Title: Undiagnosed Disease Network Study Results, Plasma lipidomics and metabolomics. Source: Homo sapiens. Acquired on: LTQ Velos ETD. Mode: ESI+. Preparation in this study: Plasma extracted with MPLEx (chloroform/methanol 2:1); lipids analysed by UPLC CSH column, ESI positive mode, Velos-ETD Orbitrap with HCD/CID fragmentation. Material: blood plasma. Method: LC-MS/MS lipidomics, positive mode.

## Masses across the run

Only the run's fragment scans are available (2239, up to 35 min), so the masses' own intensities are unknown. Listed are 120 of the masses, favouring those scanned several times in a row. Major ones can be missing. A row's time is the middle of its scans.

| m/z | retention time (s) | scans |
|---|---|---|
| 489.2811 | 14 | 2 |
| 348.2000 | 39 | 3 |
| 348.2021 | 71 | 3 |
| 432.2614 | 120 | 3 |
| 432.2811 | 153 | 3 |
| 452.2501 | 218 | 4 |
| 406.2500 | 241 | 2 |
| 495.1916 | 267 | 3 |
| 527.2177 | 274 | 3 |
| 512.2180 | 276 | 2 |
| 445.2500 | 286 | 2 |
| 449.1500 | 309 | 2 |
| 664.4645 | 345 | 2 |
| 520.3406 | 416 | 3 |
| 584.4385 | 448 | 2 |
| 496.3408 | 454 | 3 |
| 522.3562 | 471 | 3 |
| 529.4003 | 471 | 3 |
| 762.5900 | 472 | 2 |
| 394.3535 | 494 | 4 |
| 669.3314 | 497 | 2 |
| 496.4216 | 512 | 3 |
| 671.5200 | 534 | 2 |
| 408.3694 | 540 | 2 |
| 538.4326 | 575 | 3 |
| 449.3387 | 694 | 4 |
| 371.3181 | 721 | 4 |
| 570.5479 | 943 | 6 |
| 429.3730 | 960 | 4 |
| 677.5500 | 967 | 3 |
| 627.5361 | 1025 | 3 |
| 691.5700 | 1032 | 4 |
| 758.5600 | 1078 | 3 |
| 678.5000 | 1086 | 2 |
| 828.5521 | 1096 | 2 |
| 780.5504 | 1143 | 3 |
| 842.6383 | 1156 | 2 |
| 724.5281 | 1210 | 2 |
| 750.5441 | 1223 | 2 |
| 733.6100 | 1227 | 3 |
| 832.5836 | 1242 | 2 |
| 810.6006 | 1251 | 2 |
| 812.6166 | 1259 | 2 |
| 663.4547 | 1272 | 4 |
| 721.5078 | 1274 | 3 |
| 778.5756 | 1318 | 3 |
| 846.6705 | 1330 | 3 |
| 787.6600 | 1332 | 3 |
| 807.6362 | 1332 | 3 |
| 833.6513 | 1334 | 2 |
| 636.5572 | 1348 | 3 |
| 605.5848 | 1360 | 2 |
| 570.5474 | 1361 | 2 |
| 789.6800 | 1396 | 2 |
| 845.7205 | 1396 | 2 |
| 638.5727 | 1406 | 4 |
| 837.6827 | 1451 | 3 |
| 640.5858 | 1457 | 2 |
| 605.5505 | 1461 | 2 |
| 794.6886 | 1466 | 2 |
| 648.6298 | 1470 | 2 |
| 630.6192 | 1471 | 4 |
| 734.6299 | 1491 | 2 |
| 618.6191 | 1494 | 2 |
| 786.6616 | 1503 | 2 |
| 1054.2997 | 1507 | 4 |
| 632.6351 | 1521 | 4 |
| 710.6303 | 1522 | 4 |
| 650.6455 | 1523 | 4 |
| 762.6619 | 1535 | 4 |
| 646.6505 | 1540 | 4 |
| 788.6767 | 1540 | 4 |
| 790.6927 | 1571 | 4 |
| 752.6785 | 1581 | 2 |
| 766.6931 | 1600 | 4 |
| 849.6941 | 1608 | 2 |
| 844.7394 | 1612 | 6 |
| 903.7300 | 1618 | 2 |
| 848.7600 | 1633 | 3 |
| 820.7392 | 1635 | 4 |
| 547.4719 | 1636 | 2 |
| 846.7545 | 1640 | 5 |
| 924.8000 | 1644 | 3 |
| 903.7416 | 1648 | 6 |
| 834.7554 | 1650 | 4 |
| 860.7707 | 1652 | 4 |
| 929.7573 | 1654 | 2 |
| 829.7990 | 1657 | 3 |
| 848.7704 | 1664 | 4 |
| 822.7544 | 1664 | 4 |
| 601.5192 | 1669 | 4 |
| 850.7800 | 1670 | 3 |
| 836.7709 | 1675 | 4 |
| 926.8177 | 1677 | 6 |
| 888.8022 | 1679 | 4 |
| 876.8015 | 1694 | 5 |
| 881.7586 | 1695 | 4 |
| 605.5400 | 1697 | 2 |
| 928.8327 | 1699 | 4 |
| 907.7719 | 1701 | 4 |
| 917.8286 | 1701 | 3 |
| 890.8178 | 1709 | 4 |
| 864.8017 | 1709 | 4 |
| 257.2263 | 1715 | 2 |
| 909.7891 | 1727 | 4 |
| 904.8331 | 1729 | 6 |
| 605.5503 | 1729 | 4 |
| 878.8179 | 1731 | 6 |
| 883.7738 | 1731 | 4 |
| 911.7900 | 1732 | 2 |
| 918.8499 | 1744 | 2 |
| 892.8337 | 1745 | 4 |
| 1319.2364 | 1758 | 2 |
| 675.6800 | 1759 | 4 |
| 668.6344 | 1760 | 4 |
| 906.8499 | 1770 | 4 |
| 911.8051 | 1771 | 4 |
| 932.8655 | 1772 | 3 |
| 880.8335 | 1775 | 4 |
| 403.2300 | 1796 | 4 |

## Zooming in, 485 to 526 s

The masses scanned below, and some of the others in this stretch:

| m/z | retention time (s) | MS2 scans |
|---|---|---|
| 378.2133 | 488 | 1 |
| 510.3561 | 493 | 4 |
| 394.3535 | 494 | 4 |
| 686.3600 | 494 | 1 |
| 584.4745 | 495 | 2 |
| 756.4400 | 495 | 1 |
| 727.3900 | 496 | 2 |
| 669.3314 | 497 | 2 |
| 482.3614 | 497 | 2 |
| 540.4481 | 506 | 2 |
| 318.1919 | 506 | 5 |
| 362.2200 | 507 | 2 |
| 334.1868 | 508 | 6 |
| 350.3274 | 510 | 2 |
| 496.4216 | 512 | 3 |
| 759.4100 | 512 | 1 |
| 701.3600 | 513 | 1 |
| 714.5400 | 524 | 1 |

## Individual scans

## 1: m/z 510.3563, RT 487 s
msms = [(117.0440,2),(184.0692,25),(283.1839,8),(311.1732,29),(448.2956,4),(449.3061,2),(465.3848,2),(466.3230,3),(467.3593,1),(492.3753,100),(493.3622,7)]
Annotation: Tentative composition C25H53NO7P+. This scan alone may not settle the call. Much of the strong signal is not assigned to this ion.

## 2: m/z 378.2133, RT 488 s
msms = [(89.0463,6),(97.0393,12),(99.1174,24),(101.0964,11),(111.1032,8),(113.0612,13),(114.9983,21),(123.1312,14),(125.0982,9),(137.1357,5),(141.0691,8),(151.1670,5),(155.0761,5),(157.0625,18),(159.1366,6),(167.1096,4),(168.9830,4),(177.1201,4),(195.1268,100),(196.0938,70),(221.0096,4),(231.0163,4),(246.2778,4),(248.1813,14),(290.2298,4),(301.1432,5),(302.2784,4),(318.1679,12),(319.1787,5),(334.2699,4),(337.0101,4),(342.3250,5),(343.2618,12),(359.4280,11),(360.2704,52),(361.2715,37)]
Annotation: Tentative composition C17H32NO8+. This scan alone may not settle the call.

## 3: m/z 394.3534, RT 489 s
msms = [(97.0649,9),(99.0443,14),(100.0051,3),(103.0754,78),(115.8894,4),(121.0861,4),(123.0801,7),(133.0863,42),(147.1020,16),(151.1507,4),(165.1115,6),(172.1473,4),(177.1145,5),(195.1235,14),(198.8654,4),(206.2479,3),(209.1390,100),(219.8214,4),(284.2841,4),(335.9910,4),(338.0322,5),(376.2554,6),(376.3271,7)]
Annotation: Likely formula C21H44O5 ([M+NH4]+, ion C21H48NO5+). (p = 0.87).
Peak formulas, by exact mass: m/z 97.0649 C6H9O+ | m/z 99.0443 C5H7O2+ | m/z 103.0754 C5H11O2+ | m/z 121.0861 C5H13O3+ | m/z 123.0801 C8H11O+ | m/z 147.1020 C7H15O3+ | m/z 195.1235 C8H19O5+ | m/z 209.1390 C9H21O5+

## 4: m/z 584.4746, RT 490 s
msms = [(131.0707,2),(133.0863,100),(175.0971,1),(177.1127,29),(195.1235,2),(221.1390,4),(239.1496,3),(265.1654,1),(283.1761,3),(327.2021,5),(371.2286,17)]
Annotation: Tentative composition C30H66NO9+. (p = 0.66). Class: Organooxygen compounds.
Peak formulas, by exact mass: m/z 133.0863 C6H13O3+ | m/z 177.1127 C8H17O4+ | m/z 327.2021 C14H31O8+ | m/z 371.2286 C16H35O9+
Structure candidates for C30H62O9 [M+NH4]+, most likely first: CCCCCCCCCCCCCCOCCOCCOCCOCCOCCOCCOCCOCCO, p=47% | other, p=53%

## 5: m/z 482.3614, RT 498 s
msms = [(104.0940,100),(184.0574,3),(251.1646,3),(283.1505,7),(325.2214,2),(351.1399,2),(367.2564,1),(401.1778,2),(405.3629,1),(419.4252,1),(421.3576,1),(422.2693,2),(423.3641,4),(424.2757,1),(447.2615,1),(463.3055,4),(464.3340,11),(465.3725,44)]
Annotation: Tentative composition C24H53NO6P+. This scan alone may not settle the call. Much of the strong signal is not assigned to this ion.

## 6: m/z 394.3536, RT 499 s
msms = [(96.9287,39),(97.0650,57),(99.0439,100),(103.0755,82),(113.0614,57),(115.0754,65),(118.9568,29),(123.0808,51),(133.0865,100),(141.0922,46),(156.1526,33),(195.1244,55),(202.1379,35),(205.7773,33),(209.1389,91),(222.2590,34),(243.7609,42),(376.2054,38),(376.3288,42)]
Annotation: Likely formula C21H44O5 ([M+NH4]+, ion C21H48NO5+). (p = 0.86). Class: Organooxygen compounds. This scan alone may not settle the call.
Peak formulas, by exact mass: m/z 97.0650 C6H9O+ | m/z 99.0439 C5H7O2+ | m/z 103.0755 C5H11O2+ | m/z 115.0754 C6H11O2+ | m/z 123.0808 C8H11O+ | m/z 141.0922 C8H13O2+ | m/z 209.1389 C9H21O5+

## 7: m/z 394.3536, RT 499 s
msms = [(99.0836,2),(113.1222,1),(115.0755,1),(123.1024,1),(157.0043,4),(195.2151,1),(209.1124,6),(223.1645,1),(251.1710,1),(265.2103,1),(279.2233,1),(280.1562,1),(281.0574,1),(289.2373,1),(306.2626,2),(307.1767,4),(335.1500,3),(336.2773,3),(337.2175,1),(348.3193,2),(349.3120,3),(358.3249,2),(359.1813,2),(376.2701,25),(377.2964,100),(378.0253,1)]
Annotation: Ion formula C21H48NO5+; adduct and structure open. This scan alone may not settle the call. Much of the strong signal is not assigned to this ion.

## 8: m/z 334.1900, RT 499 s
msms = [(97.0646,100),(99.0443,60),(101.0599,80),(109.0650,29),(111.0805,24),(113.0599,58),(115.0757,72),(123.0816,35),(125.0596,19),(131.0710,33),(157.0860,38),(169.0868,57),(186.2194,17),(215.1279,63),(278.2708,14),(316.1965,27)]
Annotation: Low-mass fragments fit 169.0868 C9H13O3+, 157.0860 C8H13O3+, 131.0710 C6H11O3+, 115.0757 C6H11O2+, 113.0599 C6H9O2+, 111.0805 C7H11O+, 109.0650 C7H9O+, 101.0599 C5H9O2+, 99.0443 C5H7O2+. No confident formula. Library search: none.

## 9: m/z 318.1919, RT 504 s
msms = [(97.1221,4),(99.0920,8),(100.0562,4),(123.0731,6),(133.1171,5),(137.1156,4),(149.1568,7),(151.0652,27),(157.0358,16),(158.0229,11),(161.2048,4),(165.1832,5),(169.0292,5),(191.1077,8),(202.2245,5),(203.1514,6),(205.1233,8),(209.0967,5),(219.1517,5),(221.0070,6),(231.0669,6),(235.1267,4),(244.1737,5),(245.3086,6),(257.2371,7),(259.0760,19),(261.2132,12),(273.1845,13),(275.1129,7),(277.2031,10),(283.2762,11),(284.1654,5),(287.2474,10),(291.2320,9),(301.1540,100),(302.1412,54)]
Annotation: Ion formula C15H28NO6+; adduct and structure open. This scan alone may not settle the call. Much of the strong signal is not assigned to this ion.

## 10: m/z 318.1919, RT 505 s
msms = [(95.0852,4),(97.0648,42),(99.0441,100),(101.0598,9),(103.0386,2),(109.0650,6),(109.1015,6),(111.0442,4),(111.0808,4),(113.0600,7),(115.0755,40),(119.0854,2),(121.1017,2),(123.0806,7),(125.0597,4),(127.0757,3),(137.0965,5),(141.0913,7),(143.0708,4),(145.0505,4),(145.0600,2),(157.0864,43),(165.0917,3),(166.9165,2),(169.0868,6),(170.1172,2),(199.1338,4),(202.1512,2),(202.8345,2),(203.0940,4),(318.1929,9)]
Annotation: Likely formula C15H24O6 ([M+NH4]+, ion C15H28NO6+). (p = 0.87).
Peak formulas, by exact mass: m/z 95.0852 C7H11+ | m/z 97.0648 C6H9O+ | m/z 99.0441 C5H7O2+ | m/z 101.0598 C5H9O2+ | m/z 109.0650 C7H9O+ | m/z 109.1015 C8H13+ | m/z 111.0442 C6H7O2+ | m/z 113.0600 C6H9O2+ | m/z 115.0755 C6H11O2+ | m/z 123.0806 C8H11O+ | m/z 137.0965 C9H13O+ | m/z 141.0913 C8H13O2+ | m/z 145.0505 C6H9O4+ | m/z 157.0864 C8H13O3+ | m/z 169.0868 C9H13O3+ | m/z 318.1929 C15H28NO6+ (precursor)
Structure candidates for C15H24O6 [M+NH4]+, most likely first: CC=COC1C(C2COC(C)(C)O2)OC2OC(C)(C)OC21, p=11% | other, p=89%

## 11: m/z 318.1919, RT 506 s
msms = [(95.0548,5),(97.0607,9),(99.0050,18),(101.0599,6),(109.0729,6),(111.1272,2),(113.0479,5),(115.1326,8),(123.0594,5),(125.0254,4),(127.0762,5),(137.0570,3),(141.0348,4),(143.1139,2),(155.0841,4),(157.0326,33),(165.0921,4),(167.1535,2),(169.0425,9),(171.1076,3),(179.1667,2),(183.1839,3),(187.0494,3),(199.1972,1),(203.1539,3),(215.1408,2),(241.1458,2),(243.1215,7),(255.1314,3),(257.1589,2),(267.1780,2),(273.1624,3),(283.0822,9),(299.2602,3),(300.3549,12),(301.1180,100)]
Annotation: Ion formula C15H28NO6+; adduct and structure open. This scan alone may not settle the call. Much of the strong signal is not assigned to this ion.

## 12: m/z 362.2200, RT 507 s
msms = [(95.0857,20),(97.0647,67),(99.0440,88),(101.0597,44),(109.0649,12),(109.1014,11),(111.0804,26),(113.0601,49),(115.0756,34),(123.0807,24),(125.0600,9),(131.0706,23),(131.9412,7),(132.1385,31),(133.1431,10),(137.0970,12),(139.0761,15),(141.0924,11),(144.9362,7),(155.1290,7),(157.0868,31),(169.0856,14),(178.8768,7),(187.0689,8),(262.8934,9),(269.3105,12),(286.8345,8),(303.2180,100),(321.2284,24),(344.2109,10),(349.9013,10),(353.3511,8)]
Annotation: Low-mass fragments fit 157.0868 C8H13O3+, 155.1290 C7H15N4+, 139.0761 C8H11O2+, 137.0970 C9H13O+, 132.1385 C7H18NO+, 131.0706 C6H11O3+, 125.0600 C7H9O2+, 123.0807 C8H11O+, 115.0756 C6H11O2+, 113.0601 C6H9O2+, 111.0804 C7H11O+, 109.1014 C8H13+, 109.0649 C7H9O+, 101.0597 C5H9O2+, 99.0440 C5H7O2+, 97.0647 C6H9O+, 95.0857 C7H11+. Formula candidates: C18H28N5O3+, score 0.46. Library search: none.

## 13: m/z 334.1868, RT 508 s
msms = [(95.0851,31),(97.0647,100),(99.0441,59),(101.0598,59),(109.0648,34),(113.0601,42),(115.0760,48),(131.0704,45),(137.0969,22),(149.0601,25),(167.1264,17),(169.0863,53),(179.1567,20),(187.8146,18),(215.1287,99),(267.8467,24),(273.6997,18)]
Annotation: Tentative composition C15H28NO7+. The call may need more than this one scan. (p = 0.78).
Peak formulas, by exact mass: m/z 95.0851 C7H11+ | m/z 97.0647 C6H9O+ | m/z 99.0441 C5H7O2+ | m/z 101.0598 C5H9O2+ | m/z 109.0648 C7H9O+ | m/z 113.0601 C6H9O2+ | m/z 115.0760 C6H11O2+ | m/z 131.0704 C6H11O3+ | m/z 137.0969 C9H13O+ | m/z 149.0601 C9H9O2+ | m/z 169.0863 C9H13O3+ | m/z 215.1287 C11H19O4+

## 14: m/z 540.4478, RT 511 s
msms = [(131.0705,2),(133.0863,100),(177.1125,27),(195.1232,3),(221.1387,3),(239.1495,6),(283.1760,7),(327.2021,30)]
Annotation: Tentatively CCCCCCCCCCCCCCOCCOCCOCCOCCOCCOCCOCCO or a related isomer (C28H58O8, [M+NH4]+). (p = 0.51). Class: Organooxygen compounds.
Peak formulas, by exact mass: m/z 239.1495 C10H23O6+ | m/z 283.1760 C12H27O7+ | m/z 327.2021 C14H31O8+

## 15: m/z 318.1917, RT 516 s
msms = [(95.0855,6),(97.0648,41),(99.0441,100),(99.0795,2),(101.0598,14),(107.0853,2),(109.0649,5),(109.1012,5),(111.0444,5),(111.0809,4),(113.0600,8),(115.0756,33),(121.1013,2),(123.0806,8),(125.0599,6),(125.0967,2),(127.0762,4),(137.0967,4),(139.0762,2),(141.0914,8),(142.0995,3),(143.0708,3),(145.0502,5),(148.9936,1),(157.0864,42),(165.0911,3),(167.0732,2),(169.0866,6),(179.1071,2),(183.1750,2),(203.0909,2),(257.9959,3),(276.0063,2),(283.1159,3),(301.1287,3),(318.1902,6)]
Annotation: Likely formula C15H24O6 ([M+NH4]+, ion C15H28NO6+). (p = 0.87).
Peak formulas, by exact mass: m/z 95.0855 C7H11+ | m/z 97.0648 C6H9O+ | m/z 99.0441 C5H7O2+ | m/z 101.0598 C5H9O2+ | m/z 109.0649 C7H9O+ | m/z 109.1012 C8H13+ | m/z 111.0444 C6H7O2+ | m/z 113.0600 C6H9O2+ | m/z 115.0756 C6H11O2+ | m/z 123.0806 C8H11O+ | m/z 125.0599 C7H9O2+ | m/z 137.0967 C9H13O+ | m/z 141.0914 C8H13O2+ | m/z 145.0502 C6H9O4+ | m/z 157.0864 C8H13O3+ | m/z 169.0866 C9H13O3+ | m/z 318.1902 C15H28NO6+ (precursor)
Structure candidates for C15H24O6 [M+NH4]+, most likely first: CC=COC1C(C2COC(C)(C)O2)OC2OC(C)(C)OC21, p=11% | other, p=89%

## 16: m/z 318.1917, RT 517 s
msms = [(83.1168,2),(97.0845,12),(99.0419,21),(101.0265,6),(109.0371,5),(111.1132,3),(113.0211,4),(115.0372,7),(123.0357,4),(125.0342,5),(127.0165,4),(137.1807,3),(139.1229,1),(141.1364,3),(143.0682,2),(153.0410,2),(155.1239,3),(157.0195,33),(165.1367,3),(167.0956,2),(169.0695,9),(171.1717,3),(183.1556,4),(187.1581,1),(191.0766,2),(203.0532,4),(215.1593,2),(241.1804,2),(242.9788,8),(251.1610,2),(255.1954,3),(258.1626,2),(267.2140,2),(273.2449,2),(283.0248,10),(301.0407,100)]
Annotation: Ion formula C15H28NO6+; adduct and structure open. This scan alone may not settle the call. Much of the strong signal is not assigned to this ion.

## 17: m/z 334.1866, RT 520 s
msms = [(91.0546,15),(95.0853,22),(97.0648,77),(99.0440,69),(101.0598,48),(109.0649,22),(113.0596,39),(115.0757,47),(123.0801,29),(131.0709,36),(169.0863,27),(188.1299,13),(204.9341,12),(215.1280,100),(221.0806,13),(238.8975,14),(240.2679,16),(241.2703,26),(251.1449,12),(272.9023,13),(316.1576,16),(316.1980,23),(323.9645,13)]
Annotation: Likely formula C15H24O7 ([M+NH4]+, ion C15H28NO7+). This scan alone may not settle the call. (p = 0.75).
Peak formulas, by exact mass: m/z 91.0546 C7H7+ | m/z 95.0853 C7H11+ | m/z 97.0648 C6H9O+ | m/z 99.0440 C5H7O2+ | m/z 101.0598 C5H9O2+ | m/z 109.0649 C7H9O+ | m/z 113.0596 C6H9O2+ | m/z 115.0757 C6H11O2+ | m/z 123.0801 C8H11O+ | m/z 131.0709 C6H11O3+ | m/z 169.0863 C9H13O3+ | m/z 215.1280 C11H19O4+ | m/z 221.0806 C12H13O4+

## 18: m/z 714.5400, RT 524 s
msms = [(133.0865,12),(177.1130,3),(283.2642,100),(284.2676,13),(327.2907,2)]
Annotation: [M+NH4]+ of C36H72O12; probably CCCCCCCCCCCCCCCC(=O)OCCOCCOCCOCCOCCOCCOCCOCCOCCOCCO or a near isomer. (p = 0.74).
Peak formulas, by exact mass: m/z 133.0865 C6H13O3+ | m/z 283.2642 C18H35O2+

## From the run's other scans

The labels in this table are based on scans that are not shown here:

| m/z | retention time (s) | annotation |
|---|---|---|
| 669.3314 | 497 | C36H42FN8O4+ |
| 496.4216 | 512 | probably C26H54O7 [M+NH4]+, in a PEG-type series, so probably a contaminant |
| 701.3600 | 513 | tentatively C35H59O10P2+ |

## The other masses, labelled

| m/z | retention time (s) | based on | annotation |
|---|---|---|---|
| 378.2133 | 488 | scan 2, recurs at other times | tentatively C17H32NO8+ (perhaps background, or a peak's tail) |
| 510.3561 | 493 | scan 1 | tentatively C25H53NO7P+ (the spectrum may be mixed) |
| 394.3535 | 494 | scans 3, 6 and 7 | probably C21H44O5 [M+NH4]+, in a PEG-type series, so probably a contaminant |
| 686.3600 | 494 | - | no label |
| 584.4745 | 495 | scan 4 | tentatively C30H66NO9+, in a PEG-type series, so probably a contaminant |
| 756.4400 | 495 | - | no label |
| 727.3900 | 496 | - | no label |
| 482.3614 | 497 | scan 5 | tentatively C24H53NO6P+ (the spectrum may be mixed) |
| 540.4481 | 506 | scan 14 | tentatively CCCCCCCCCCCCCCOCCOCCOCCOCCOCCOCCOCCO or an isomer, C28H58O8 [M+NH4]+, usually a lab contaminant |
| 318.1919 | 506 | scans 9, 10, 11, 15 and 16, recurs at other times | probably C15H24O6 [M+NH4]+ (perhaps background, or a peak's tail) |
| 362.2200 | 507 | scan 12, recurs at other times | no label (perhaps background, or a peak's tail) |
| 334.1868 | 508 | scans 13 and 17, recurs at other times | probably C15H24O7 [M+NH4]+ (perhaps background, or a peak's tail) |
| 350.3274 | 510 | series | probably an ethoxylated polymer, in a series with steps of C2H4O |
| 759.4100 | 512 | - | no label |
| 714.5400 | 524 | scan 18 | likely CCCCCCCCCCCCCCCC(=O)OCCOCCOCCOCCOCCOCCOCCOCCOCCOCCO or an isomer, C36H72O12 [M+NH4]+, usually a lab contaminant |